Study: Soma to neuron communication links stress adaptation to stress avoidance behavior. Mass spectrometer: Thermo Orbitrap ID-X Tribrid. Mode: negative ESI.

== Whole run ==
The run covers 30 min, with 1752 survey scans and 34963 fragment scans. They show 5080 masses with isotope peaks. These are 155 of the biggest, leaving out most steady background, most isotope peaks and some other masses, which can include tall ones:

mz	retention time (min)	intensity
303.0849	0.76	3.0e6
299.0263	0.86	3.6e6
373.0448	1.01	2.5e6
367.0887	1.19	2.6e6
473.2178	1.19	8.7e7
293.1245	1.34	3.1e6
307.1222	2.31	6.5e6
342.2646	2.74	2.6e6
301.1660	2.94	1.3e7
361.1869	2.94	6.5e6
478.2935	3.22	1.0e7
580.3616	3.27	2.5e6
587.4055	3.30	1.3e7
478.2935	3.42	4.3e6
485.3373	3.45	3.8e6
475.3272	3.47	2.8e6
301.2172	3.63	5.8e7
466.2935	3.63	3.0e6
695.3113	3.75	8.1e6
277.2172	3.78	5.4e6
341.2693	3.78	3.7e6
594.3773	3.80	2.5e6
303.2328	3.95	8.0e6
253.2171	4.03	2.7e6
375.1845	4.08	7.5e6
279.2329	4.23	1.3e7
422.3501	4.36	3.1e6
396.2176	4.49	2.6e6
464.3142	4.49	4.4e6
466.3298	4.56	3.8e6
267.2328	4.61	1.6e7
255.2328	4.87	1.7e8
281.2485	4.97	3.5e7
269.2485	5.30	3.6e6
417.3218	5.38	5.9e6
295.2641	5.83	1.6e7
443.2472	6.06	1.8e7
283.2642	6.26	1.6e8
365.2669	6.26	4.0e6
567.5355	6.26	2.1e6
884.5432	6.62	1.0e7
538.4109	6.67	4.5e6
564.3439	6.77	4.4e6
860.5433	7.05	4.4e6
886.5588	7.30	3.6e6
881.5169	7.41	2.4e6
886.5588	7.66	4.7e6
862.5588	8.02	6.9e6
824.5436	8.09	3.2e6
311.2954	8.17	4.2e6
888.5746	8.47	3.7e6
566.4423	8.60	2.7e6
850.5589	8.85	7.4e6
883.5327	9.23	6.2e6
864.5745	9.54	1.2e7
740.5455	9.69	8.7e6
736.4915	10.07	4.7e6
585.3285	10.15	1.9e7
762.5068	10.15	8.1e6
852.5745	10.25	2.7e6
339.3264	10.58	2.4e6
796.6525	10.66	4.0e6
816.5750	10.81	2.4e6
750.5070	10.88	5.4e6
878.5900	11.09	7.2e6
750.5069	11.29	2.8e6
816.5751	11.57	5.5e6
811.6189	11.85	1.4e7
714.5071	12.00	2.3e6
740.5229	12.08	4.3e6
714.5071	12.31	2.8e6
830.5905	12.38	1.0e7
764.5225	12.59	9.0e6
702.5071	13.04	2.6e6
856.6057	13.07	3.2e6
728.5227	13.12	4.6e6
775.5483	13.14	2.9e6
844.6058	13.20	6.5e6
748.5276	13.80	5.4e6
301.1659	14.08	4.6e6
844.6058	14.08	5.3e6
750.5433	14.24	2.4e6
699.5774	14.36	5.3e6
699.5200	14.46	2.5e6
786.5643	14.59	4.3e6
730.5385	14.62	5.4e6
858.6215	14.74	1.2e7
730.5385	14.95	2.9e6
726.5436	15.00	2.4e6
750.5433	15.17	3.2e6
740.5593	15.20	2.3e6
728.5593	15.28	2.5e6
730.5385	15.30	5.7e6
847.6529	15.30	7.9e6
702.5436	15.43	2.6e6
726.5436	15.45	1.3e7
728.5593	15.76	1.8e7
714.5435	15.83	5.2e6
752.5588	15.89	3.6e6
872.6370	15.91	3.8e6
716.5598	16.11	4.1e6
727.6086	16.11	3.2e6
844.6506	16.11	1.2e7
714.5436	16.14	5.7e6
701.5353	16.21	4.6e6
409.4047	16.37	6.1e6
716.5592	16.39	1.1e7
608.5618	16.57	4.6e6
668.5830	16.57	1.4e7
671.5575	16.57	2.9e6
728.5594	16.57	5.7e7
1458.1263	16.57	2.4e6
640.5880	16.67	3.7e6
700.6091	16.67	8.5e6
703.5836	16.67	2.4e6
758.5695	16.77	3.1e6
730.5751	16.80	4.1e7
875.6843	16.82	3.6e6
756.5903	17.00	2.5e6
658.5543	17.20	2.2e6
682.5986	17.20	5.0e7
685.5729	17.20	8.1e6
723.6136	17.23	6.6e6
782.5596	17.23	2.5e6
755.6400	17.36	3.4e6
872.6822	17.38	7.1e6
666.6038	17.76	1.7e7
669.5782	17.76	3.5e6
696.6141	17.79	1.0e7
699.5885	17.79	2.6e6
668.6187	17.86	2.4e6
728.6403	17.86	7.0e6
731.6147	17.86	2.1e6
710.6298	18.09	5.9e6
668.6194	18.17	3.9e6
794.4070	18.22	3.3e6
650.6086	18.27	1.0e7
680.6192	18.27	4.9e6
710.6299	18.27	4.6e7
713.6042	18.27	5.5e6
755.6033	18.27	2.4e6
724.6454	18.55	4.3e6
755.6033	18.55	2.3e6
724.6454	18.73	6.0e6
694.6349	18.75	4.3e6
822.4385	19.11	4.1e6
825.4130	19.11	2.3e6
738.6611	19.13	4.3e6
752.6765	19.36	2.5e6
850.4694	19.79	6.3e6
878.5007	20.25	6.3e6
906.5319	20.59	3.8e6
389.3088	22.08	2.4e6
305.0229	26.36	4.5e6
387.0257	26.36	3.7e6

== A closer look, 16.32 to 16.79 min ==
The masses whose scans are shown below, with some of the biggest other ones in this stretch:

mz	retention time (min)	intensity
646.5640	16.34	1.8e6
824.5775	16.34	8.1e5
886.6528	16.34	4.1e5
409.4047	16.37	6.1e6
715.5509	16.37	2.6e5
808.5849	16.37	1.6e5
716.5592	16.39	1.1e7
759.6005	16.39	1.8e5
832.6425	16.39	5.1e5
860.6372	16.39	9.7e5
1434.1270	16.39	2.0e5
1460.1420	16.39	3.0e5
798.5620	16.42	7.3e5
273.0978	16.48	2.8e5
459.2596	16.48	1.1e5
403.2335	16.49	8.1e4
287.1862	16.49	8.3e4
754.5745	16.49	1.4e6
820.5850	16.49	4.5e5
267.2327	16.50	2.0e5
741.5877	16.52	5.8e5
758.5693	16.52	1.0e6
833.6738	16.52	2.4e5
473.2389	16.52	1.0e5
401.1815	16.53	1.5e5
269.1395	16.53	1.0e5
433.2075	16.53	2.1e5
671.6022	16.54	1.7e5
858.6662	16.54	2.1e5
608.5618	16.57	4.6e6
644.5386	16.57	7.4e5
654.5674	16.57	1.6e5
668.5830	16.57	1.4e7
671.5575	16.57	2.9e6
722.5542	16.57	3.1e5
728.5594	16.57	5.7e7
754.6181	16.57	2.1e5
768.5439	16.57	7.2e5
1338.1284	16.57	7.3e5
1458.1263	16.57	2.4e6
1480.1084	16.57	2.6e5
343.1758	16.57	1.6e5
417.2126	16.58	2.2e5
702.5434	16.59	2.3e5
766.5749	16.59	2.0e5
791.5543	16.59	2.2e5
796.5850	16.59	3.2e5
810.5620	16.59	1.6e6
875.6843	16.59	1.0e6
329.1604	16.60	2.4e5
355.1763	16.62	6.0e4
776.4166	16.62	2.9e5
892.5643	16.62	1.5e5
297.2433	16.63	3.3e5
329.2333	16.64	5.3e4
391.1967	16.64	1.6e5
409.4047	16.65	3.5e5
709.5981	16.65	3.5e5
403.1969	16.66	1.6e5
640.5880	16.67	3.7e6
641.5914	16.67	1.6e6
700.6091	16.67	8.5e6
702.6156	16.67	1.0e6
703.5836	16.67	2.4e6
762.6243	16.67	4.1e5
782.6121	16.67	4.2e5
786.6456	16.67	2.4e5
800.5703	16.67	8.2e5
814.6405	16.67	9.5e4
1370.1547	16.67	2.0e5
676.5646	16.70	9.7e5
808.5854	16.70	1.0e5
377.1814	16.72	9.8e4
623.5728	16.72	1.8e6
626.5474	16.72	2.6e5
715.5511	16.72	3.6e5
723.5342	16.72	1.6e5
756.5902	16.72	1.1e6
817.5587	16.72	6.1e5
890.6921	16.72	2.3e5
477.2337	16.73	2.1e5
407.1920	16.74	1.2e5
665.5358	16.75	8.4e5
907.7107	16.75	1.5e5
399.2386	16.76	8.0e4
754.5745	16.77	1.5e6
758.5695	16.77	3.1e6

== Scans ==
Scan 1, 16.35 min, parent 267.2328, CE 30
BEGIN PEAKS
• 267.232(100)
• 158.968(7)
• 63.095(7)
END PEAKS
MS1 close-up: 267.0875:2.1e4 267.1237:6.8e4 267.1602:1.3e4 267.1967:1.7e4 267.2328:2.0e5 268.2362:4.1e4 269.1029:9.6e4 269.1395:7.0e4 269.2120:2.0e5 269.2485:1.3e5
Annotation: Tentative composition C17H31O2-. This ion alone may not settle the call.

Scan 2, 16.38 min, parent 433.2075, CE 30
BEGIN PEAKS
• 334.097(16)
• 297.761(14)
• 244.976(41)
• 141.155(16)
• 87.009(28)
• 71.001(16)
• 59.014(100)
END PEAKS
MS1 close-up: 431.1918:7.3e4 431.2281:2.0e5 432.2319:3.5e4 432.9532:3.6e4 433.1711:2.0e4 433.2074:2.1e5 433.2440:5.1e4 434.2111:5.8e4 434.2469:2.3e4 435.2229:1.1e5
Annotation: Tentative composition C20H33O10-. This scan alone may not settle the call. (p = 0.79).
Peak formulas, by exact mass:
  59.014 = C2H3O2-
  87.009 = C3H3O3-

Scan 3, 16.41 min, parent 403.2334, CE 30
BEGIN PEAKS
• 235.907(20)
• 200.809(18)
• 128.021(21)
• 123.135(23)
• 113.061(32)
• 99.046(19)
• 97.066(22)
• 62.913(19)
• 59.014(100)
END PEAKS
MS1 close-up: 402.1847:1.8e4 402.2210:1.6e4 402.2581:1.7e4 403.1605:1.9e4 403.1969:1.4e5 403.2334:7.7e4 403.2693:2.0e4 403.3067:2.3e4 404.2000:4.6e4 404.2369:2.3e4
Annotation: Ion formula C20H35O8-; adduct and structure open. (p = 0.98).
Peak formulas, by exact mass:
  59.014 = C2H3O2-
  97.066 = C6H9O-
  99.046 = C5H7O2-
  113.061 = C6H9O2-

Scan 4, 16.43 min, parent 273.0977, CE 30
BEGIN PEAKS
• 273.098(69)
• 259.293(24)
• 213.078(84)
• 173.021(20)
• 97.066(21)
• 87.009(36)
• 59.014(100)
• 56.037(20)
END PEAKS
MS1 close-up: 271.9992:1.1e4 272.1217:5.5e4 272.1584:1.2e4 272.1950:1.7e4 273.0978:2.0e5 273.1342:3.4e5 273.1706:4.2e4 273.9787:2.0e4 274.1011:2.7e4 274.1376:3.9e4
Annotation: Ion formula C12H17O7-; adduct and structure open. (p = 0.99).
Peak formulas, by exact mass:
  59.014 = C2H3O2-
  87.009 = C3H3O3-
  97.066 = C6H9O-
  213.078 = C10H13O5- loss of C2H4O2
  273.098 = precursor

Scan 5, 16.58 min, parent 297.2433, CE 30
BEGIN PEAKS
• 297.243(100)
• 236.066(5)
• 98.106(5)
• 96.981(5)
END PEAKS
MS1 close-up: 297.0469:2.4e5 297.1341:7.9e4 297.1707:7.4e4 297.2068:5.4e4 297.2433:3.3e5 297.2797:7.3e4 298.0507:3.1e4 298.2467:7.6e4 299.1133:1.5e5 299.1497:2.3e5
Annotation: Tentative composition C18H33O3-. This scan alone may not settle the call. The spectrum may be mixed.

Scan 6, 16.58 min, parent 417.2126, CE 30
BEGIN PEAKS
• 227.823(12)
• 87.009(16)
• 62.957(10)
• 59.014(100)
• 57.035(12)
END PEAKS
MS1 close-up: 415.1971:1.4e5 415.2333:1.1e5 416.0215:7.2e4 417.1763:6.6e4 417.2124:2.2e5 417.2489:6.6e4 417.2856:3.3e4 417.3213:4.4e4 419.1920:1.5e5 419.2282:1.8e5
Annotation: Tentative composition C20H33O9-. (p = 0.86).
Peak formulas, by exact mass:
  57.035 = C3H5O-
  59.014 = C2H3O2-
  87.009 = C3H3O3-

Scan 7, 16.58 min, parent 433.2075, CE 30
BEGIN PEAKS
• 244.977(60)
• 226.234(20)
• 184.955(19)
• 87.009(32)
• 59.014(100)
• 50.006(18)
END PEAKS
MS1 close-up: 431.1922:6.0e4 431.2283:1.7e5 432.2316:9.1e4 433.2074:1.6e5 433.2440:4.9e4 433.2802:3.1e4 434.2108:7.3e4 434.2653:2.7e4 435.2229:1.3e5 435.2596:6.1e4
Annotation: Tentative composition C20H33O10-. This scan alone may not settle the call. (p = 0.83).
Peak formulas, by exact mass:
  59.014 = C2H3O2-
  87.009 = C3H3O3-

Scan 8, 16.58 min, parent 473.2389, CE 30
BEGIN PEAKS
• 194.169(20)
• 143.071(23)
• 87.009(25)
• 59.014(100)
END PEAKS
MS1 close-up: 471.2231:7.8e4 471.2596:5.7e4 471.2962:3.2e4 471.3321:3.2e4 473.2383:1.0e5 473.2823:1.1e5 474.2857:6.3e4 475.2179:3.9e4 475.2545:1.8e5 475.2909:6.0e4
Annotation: Tentative composition C23H37O10-. This scan alone may not settle the call. (p = 0.81) The spectrum may be mixed.
Peak formulas, by exact mass:
  59.014 = C2H3O2-
  87.009 = C3H3O3-
  143.071 = C7H11O3-

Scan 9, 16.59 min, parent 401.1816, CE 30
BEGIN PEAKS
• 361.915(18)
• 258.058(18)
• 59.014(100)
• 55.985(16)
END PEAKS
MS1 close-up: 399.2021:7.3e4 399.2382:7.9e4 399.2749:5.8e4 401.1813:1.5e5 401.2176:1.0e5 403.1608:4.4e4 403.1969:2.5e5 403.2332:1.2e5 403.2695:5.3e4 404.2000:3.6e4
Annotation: Ion formula C19H29O9-; adduct and structure open. This scan alone may not settle the call. (p = 0.91).
Peak formulas, by exact mass:
  59.014 = C2H3O2-

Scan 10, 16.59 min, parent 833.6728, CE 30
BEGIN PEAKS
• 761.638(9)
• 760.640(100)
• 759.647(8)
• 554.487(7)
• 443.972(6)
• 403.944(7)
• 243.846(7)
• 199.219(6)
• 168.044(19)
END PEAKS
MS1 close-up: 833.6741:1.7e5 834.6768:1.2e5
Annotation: Tentative composition C46H94N2O8P-. This scan alone may not settle the call.

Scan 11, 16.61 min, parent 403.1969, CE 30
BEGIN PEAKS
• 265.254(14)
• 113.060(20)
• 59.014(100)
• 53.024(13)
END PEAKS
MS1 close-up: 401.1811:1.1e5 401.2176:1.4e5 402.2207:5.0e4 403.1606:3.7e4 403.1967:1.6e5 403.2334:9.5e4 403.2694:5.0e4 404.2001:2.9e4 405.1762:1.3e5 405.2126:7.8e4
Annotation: Tentative composition C19H31O9-. (p = 0.85) The spectrum may be mixed.
Peak formulas, by exact mass:
  59.014 = C2H3O2-
  113.060 = C6H9O2-

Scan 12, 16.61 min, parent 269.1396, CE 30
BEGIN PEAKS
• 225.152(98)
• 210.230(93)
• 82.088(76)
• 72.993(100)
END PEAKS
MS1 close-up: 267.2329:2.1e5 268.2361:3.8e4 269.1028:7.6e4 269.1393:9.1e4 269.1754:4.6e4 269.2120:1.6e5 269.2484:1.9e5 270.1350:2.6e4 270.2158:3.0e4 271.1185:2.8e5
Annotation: Tentative composition C14H21O5-. This scan alone may not settle the call. The spectrum may be mixed.

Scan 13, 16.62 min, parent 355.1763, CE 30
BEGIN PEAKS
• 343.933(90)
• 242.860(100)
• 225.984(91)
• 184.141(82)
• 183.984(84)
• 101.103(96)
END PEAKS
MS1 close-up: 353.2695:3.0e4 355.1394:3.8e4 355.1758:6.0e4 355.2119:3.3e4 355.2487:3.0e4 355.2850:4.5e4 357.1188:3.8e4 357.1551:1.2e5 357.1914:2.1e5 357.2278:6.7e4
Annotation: Tentative composition C18H27O7-. This scan alone may not settle the call. Much of the strong signal is not assigned to this ion. The spectrum may be mixed.

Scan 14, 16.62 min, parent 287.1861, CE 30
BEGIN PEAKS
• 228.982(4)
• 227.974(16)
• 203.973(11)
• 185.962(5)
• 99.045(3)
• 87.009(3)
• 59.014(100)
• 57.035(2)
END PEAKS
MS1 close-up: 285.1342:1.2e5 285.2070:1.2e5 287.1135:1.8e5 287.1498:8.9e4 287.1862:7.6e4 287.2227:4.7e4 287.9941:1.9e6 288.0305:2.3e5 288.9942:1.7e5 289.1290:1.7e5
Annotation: Tentative composition C15H27O5-. This ion alone may not settle the call. (p = 0.77) The spectrum may be mixed.
Peak formulas, by exact mass:
  59.014 = C2H3O2-

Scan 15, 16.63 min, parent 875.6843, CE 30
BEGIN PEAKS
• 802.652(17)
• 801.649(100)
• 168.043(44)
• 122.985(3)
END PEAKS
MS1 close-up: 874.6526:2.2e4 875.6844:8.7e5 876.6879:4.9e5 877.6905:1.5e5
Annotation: Likely the lipid SM 41:1;O3 (C46H93N2O7P, [M+CH3COO]-). (p = 0.86).
Peak formulas, by exact mass:
  168.043 = C4H11NO4P-
  801.649 = C45H90N2O7P- loss of C3H6O2

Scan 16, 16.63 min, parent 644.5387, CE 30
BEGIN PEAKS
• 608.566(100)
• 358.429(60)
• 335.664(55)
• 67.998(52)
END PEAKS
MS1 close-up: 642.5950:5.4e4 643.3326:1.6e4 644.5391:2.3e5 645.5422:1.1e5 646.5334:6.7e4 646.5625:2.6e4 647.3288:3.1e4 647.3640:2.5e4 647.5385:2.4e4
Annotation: Ion formula C38H75ClNO4-; adduct and structure open. This ion alone may not settle the call.

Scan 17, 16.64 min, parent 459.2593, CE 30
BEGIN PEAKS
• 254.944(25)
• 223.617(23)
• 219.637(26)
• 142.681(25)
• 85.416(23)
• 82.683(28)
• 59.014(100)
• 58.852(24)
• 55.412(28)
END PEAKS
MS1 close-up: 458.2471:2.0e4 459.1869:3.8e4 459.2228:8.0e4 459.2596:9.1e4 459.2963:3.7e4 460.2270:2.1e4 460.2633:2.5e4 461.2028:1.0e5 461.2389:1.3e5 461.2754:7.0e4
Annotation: Tentative composition C23H39O9-. This scan alone may not settle the call. Much of the strong signal is not assigned to this ion. The spectrum may be mixed.

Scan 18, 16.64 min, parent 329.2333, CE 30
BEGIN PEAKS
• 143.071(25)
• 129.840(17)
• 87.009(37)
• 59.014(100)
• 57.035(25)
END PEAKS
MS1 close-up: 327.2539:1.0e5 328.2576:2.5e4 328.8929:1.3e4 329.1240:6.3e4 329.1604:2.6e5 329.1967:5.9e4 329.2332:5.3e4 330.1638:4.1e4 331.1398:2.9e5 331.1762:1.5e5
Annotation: Tentative composition C18H33O5-. (p = 0.57) The spectrum may be mixed.
Peak formulas, by exact mass:
  57.035 = C3H5O-
  59.014 = C2H3O2-
  87.009 = C3H3O3-
  143.071 = C7H11O3-

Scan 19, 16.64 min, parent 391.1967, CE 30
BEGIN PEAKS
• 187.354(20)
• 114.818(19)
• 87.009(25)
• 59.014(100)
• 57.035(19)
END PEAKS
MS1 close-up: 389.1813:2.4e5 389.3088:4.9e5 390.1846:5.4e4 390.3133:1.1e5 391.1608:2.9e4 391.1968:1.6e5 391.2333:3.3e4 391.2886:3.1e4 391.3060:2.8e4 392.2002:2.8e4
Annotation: Ion formula C18H31O9-; adduct and structure open. (p = 0.93).
Peak formulas, by exact mass:
  57.035 = C3H5O-
  59.014 = C2H3O2-
  87.009 = C3H3O3-

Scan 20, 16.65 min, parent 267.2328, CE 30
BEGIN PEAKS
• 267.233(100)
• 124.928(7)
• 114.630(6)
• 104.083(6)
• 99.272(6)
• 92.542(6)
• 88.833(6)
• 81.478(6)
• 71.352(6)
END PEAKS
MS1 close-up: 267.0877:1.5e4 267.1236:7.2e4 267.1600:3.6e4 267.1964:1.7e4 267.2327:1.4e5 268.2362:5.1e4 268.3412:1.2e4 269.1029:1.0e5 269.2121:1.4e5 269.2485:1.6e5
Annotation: Ion formula C17H31O2-; adduct and structure open. This scan alone may not settle the call.

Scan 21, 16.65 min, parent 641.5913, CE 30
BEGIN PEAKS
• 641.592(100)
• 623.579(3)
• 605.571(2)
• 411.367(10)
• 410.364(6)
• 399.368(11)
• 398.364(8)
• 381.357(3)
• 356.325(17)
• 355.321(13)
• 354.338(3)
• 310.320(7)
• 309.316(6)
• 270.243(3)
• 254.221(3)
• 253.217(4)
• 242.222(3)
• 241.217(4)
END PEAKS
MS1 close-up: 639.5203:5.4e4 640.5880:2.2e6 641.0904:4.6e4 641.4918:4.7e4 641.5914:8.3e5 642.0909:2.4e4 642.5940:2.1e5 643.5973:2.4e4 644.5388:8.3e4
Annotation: Ion formula C39H78NO5-; adduct and structure open. What was isolated is the M+1 isotope of that ion.

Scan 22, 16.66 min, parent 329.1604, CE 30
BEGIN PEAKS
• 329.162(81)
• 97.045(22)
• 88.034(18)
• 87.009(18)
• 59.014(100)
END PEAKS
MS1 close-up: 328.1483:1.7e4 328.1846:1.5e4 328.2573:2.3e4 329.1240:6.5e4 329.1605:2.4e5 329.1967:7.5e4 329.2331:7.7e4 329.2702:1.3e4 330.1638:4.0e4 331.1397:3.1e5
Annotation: Tentative composition C16H25O7-. (p = 0.72).
Peak formulas, by exact mass:
  59.014 = C2H3O2-
  87.009 = C3H3O3-
  329.162 = precursor

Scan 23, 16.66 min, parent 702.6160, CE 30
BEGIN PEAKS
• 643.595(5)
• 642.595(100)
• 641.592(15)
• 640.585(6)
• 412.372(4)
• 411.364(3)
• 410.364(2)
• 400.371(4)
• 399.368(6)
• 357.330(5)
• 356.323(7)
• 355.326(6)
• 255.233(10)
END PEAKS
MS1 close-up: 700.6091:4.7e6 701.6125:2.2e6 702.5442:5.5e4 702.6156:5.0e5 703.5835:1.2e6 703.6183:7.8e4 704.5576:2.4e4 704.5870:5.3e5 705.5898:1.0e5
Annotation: Tentative composition C41H82NO7-. What was isolated is the M+2 isotope of that ion.

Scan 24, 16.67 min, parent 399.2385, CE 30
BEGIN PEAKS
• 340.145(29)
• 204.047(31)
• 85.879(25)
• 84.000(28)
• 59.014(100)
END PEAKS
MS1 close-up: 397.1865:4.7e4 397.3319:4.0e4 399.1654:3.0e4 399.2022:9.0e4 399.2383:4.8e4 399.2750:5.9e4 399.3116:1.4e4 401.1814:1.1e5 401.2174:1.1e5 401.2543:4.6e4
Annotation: Tentative composition C21H35O7-. Much of the strong signal is not assigned to this ion. The spectrum may be mixed.

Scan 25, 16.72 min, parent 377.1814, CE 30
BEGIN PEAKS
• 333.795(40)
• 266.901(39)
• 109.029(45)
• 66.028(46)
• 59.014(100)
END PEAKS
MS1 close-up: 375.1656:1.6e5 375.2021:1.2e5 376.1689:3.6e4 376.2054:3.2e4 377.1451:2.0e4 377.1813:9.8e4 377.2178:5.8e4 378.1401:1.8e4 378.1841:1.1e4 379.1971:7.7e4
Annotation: Tentative composition C17H29O9-. (p = 0.57).
Peak formulas, by exact mass:
  59.014 = C2H3O2-
  109.029 = C6H5O2-

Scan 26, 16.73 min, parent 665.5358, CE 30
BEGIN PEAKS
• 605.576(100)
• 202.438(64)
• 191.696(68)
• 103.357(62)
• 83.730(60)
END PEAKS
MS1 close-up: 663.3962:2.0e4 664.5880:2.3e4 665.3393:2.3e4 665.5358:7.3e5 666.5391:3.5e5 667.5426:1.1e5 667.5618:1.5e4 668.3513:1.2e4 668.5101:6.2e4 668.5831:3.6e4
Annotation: Likely inorganic or metal-containing ion. This scan alone may not settle the call. (p = 0.78)

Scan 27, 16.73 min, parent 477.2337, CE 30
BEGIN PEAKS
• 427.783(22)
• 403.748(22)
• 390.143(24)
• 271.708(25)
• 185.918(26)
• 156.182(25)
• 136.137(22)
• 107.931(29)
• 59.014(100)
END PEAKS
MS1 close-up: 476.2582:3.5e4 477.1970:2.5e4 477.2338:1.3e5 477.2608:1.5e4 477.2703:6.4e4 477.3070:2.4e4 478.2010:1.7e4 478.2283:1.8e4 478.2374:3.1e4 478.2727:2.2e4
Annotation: Tentative composition C22H37O11-. This scan alone may not settle the call. Much of the strong signal is not assigned to this ion. The spectrum may be mixed.

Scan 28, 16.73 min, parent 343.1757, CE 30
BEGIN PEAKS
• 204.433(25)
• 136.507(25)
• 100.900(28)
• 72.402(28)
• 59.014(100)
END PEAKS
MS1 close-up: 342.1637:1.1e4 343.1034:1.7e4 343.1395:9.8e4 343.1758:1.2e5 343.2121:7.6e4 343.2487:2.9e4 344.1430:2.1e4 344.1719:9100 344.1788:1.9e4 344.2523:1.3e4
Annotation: Ion formula C17H27O7-; adduct and structure open. This scan alone may not settle the call. Much of the strong signal is not assigned to this ion. The spectrum may be mixed.

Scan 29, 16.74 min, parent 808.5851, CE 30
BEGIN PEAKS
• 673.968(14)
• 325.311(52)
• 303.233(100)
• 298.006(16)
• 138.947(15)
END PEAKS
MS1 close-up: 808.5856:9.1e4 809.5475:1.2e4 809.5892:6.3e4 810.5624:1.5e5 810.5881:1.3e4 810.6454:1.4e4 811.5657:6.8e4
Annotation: Tentative composition C46H83NO8P-.
Peak formulas, by exact mass:
  303.233 = C20H31O2-
  325.311 = C21H41O2-

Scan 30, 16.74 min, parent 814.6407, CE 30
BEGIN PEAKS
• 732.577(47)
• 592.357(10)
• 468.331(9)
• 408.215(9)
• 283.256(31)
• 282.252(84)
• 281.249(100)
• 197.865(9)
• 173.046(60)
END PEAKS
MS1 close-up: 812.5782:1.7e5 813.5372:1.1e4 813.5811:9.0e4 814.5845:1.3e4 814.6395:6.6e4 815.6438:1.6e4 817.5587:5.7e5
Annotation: Tentatively the lipid HexCer 38:1;O2 (C44H85NO8, [M+CH3COO]-). (p = 0.58).
Peak formulas, by exact mass:
  173.046 = C7H9O5-
  281.249 = C18H33O2-
  732.577 = C44H78NO7-

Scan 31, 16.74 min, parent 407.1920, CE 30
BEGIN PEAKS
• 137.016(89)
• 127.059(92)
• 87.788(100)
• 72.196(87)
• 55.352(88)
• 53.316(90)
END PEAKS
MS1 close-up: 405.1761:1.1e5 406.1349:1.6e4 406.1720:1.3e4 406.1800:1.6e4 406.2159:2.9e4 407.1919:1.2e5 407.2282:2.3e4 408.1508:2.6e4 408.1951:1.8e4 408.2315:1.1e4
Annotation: Tentative composition C18H31O10-. This scan alone may not settle the call. Much of the strong signal is not assigned to this ion.

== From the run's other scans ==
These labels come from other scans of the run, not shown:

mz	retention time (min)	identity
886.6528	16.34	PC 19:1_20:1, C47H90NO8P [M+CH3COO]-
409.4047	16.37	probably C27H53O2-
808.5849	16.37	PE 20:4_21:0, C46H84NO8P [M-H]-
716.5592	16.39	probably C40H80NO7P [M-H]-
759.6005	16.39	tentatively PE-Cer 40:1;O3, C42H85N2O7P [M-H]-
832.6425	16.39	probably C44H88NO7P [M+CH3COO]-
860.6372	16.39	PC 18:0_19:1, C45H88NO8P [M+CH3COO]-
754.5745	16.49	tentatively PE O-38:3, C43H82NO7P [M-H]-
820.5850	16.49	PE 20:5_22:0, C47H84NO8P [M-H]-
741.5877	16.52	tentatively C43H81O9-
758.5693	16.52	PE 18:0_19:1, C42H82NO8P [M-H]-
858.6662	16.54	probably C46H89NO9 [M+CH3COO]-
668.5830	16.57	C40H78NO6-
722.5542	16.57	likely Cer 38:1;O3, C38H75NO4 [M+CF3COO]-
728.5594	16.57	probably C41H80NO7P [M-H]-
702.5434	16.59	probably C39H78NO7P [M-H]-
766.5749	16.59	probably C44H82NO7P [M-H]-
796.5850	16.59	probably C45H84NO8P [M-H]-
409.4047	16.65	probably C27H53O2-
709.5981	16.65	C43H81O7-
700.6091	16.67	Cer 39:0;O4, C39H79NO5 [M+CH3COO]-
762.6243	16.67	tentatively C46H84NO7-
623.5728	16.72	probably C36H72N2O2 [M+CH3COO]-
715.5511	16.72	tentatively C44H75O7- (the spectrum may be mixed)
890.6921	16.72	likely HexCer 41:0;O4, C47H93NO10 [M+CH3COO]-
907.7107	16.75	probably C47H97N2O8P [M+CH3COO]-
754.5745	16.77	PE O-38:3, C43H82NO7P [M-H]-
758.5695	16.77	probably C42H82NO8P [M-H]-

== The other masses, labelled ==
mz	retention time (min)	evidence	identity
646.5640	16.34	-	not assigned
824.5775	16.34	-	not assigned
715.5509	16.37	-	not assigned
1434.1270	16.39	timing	probably [2M-H]- of the molecule that gives 716.5592 (C40H80NO7P)
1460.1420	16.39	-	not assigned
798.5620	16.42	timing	probably [M-H+CH3COONa]- of the molecule that gives 716.5592 (C40H80NO7P)
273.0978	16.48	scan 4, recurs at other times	C12H17O7- (perhaps background, or a peak's tail)
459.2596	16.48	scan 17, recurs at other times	tentatively C23H39O9- (the spectrum may be mixed) (perhaps background, or a peak's tail)
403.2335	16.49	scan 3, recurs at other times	C20H35O8- (perhaps background, or a peak's tail)
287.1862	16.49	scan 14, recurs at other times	tentatively C15H27O5- (the spectrum may be mixed) (perhaps background, or a peak's tail)
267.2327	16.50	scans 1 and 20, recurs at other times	tentatively C17H31O2- (perhaps background, or a peak's tail)
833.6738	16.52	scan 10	tentatively C46H94N2O8P-
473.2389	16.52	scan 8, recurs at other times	tentatively C23H37O10- (the spectrum may be mixed) (perhaps background, or a peak's tail)
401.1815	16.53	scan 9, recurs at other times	probably C19H29O9- (perhaps background, or a peak's tail)
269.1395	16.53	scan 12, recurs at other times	tentatively C14H21O5- (the spectrum may be mixed) (perhaps background, or a peak's tail)
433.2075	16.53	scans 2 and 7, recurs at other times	tentatively C20H33O10- (perhaps background, or a peak's tail)
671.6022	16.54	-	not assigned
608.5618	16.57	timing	probably [M-H]- of the molecule that gives 722.5542 (likely Cer 38:1;O3)
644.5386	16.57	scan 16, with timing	probably [M+Cl]- of the molecule that gives 722.5542 (likely Cer 38:1;O3)
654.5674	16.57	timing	probably [M+HCOO]- of the molecule that gives 722.5542 (likely Cer 38:1;O3)
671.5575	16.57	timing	probably [M+NO3]- of the molecule that gives 722.5542 (likely Cer 38:1;O3)
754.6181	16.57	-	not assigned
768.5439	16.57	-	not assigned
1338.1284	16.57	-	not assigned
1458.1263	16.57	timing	probably [2M-H]- of the molecule that gives 728.5594 (C41H80NO7P)
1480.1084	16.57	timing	probably [2M+Na-2H]- of the molecule that gives 728.5594 (C41H80NO7P)
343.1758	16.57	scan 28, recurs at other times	probably C17H27O7- (the spectrum may be mixed) (perhaps background, or a peak's tail)
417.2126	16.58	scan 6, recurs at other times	tentatively C20H33O9- (perhaps background, or a peak's tail)
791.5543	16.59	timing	probably [M+NO3]- of the molecule that gives 728.5594 (C41H80NO7P)
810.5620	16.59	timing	probably [M-H+CH3COONa]- of the molecule that gives 728.5594 (C41H80NO7P)
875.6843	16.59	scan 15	likely SM 41:1;O3, C46H93N2O7P [M+CH3COO]-
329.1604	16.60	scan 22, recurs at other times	tentatively C16H25O7- (perhaps background, or a peak's tail)
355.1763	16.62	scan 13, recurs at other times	tentatively C18H27O7- (the spectrum may be mixed) (perhaps background, or a peak's tail)
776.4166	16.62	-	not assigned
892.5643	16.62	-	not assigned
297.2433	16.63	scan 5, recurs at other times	tentatively C18H33O3- (the spectrum may be mixed) (perhaps background, or a peak's tail)
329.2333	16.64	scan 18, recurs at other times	tentatively C18H33O5- (the spectrum may be mixed) (perhaps background, or a peak's tail)
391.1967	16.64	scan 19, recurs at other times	C18H31O9- (perhaps background, or a peak's tail)
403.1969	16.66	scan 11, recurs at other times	tentatively C19H31O9- (the spectrum may be mixed) (perhaps background, or a peak's tail)
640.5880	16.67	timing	probably [M-H]- of the molecule that gives 700.6091 (Cer 39:0;O4)
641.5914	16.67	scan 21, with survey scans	probably an isotope peak of 640.5880
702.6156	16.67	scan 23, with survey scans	probably an isotope peak of 700.6091
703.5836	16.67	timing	probably [M+NO3]- of the molecule that gives 700.6091 (Cer 39:0;O4)
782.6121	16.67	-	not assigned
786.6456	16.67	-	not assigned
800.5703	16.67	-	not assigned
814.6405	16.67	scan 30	tentatively HexCer 38:1;O2, C44H85NO8 [M+CH3COO]-
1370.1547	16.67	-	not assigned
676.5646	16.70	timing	probably [M+Cl]- of the molecule that gives 700.6091 (Cer 39:0;O4)
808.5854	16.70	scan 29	tentatively C46H83NO8P-
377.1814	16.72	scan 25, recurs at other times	tentatively C17H29O9- (perhaps background, or a peak's tail)
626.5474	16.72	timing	probably [M+NO3]- of the molecule that gives 623.5728 (C36H72N2O2)
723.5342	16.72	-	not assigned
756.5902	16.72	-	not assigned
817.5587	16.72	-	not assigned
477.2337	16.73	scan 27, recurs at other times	tentatively C22H37O11- (the spectrum may be mixed) (perhaps background, or a peak's tail)
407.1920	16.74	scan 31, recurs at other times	tentatively C18H31O10- (the spectrum may be mixed) (perhaps background, or a peak's tail)
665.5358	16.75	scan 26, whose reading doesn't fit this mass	not assigned
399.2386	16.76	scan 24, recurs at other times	tentatively C21H35O7- (the spectrum may be mixed) (perhaps background, or a peak's tail)

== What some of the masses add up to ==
- At 16.39 min, 3 masses probably come from one molecule, C40H80NO7P: 716.5592 [M-H]-, 798.5620 [M-H+CH3COONa]- and 1434.1270 [2M-H]-.
- At 16.57 min, 5 masses probably come from one molecule, likely Cer 38:1;O3 (C38H75NO4): 722.5542 [M+CF3COO]-, 608.5618 [M-H]-, 654.5674 [M+HCOO]-, 644.5386 [M+Cl]- and 671.5575 [M+NO3]-.
- At 16.57 min, 5 masses probably come from one molecule, C41H80NO7P: 728.5594 [M-H]-, 791.5543 [M+NO3]-, 810.5620 [M-H+CH3COONa]-, 1458.1263 [2M-H]- and 1480.1084 [2M+Na-2H]-.
- At 16.67 min, 4 masses probably come from one molecule, Cer 39:0;O4 (C39H79NO5): 700.6091 [M+CH3COO]-, 640.5880 [M-H]-, 676.5646 [M+Cl]- and 703.5836 [M+NO3]-.
- At 16.72 min, 2 masses probably come from one molecule, C36H72N2O2: 623.5728 [M+CH3COO]- and 626.5474 [M+NO3]-.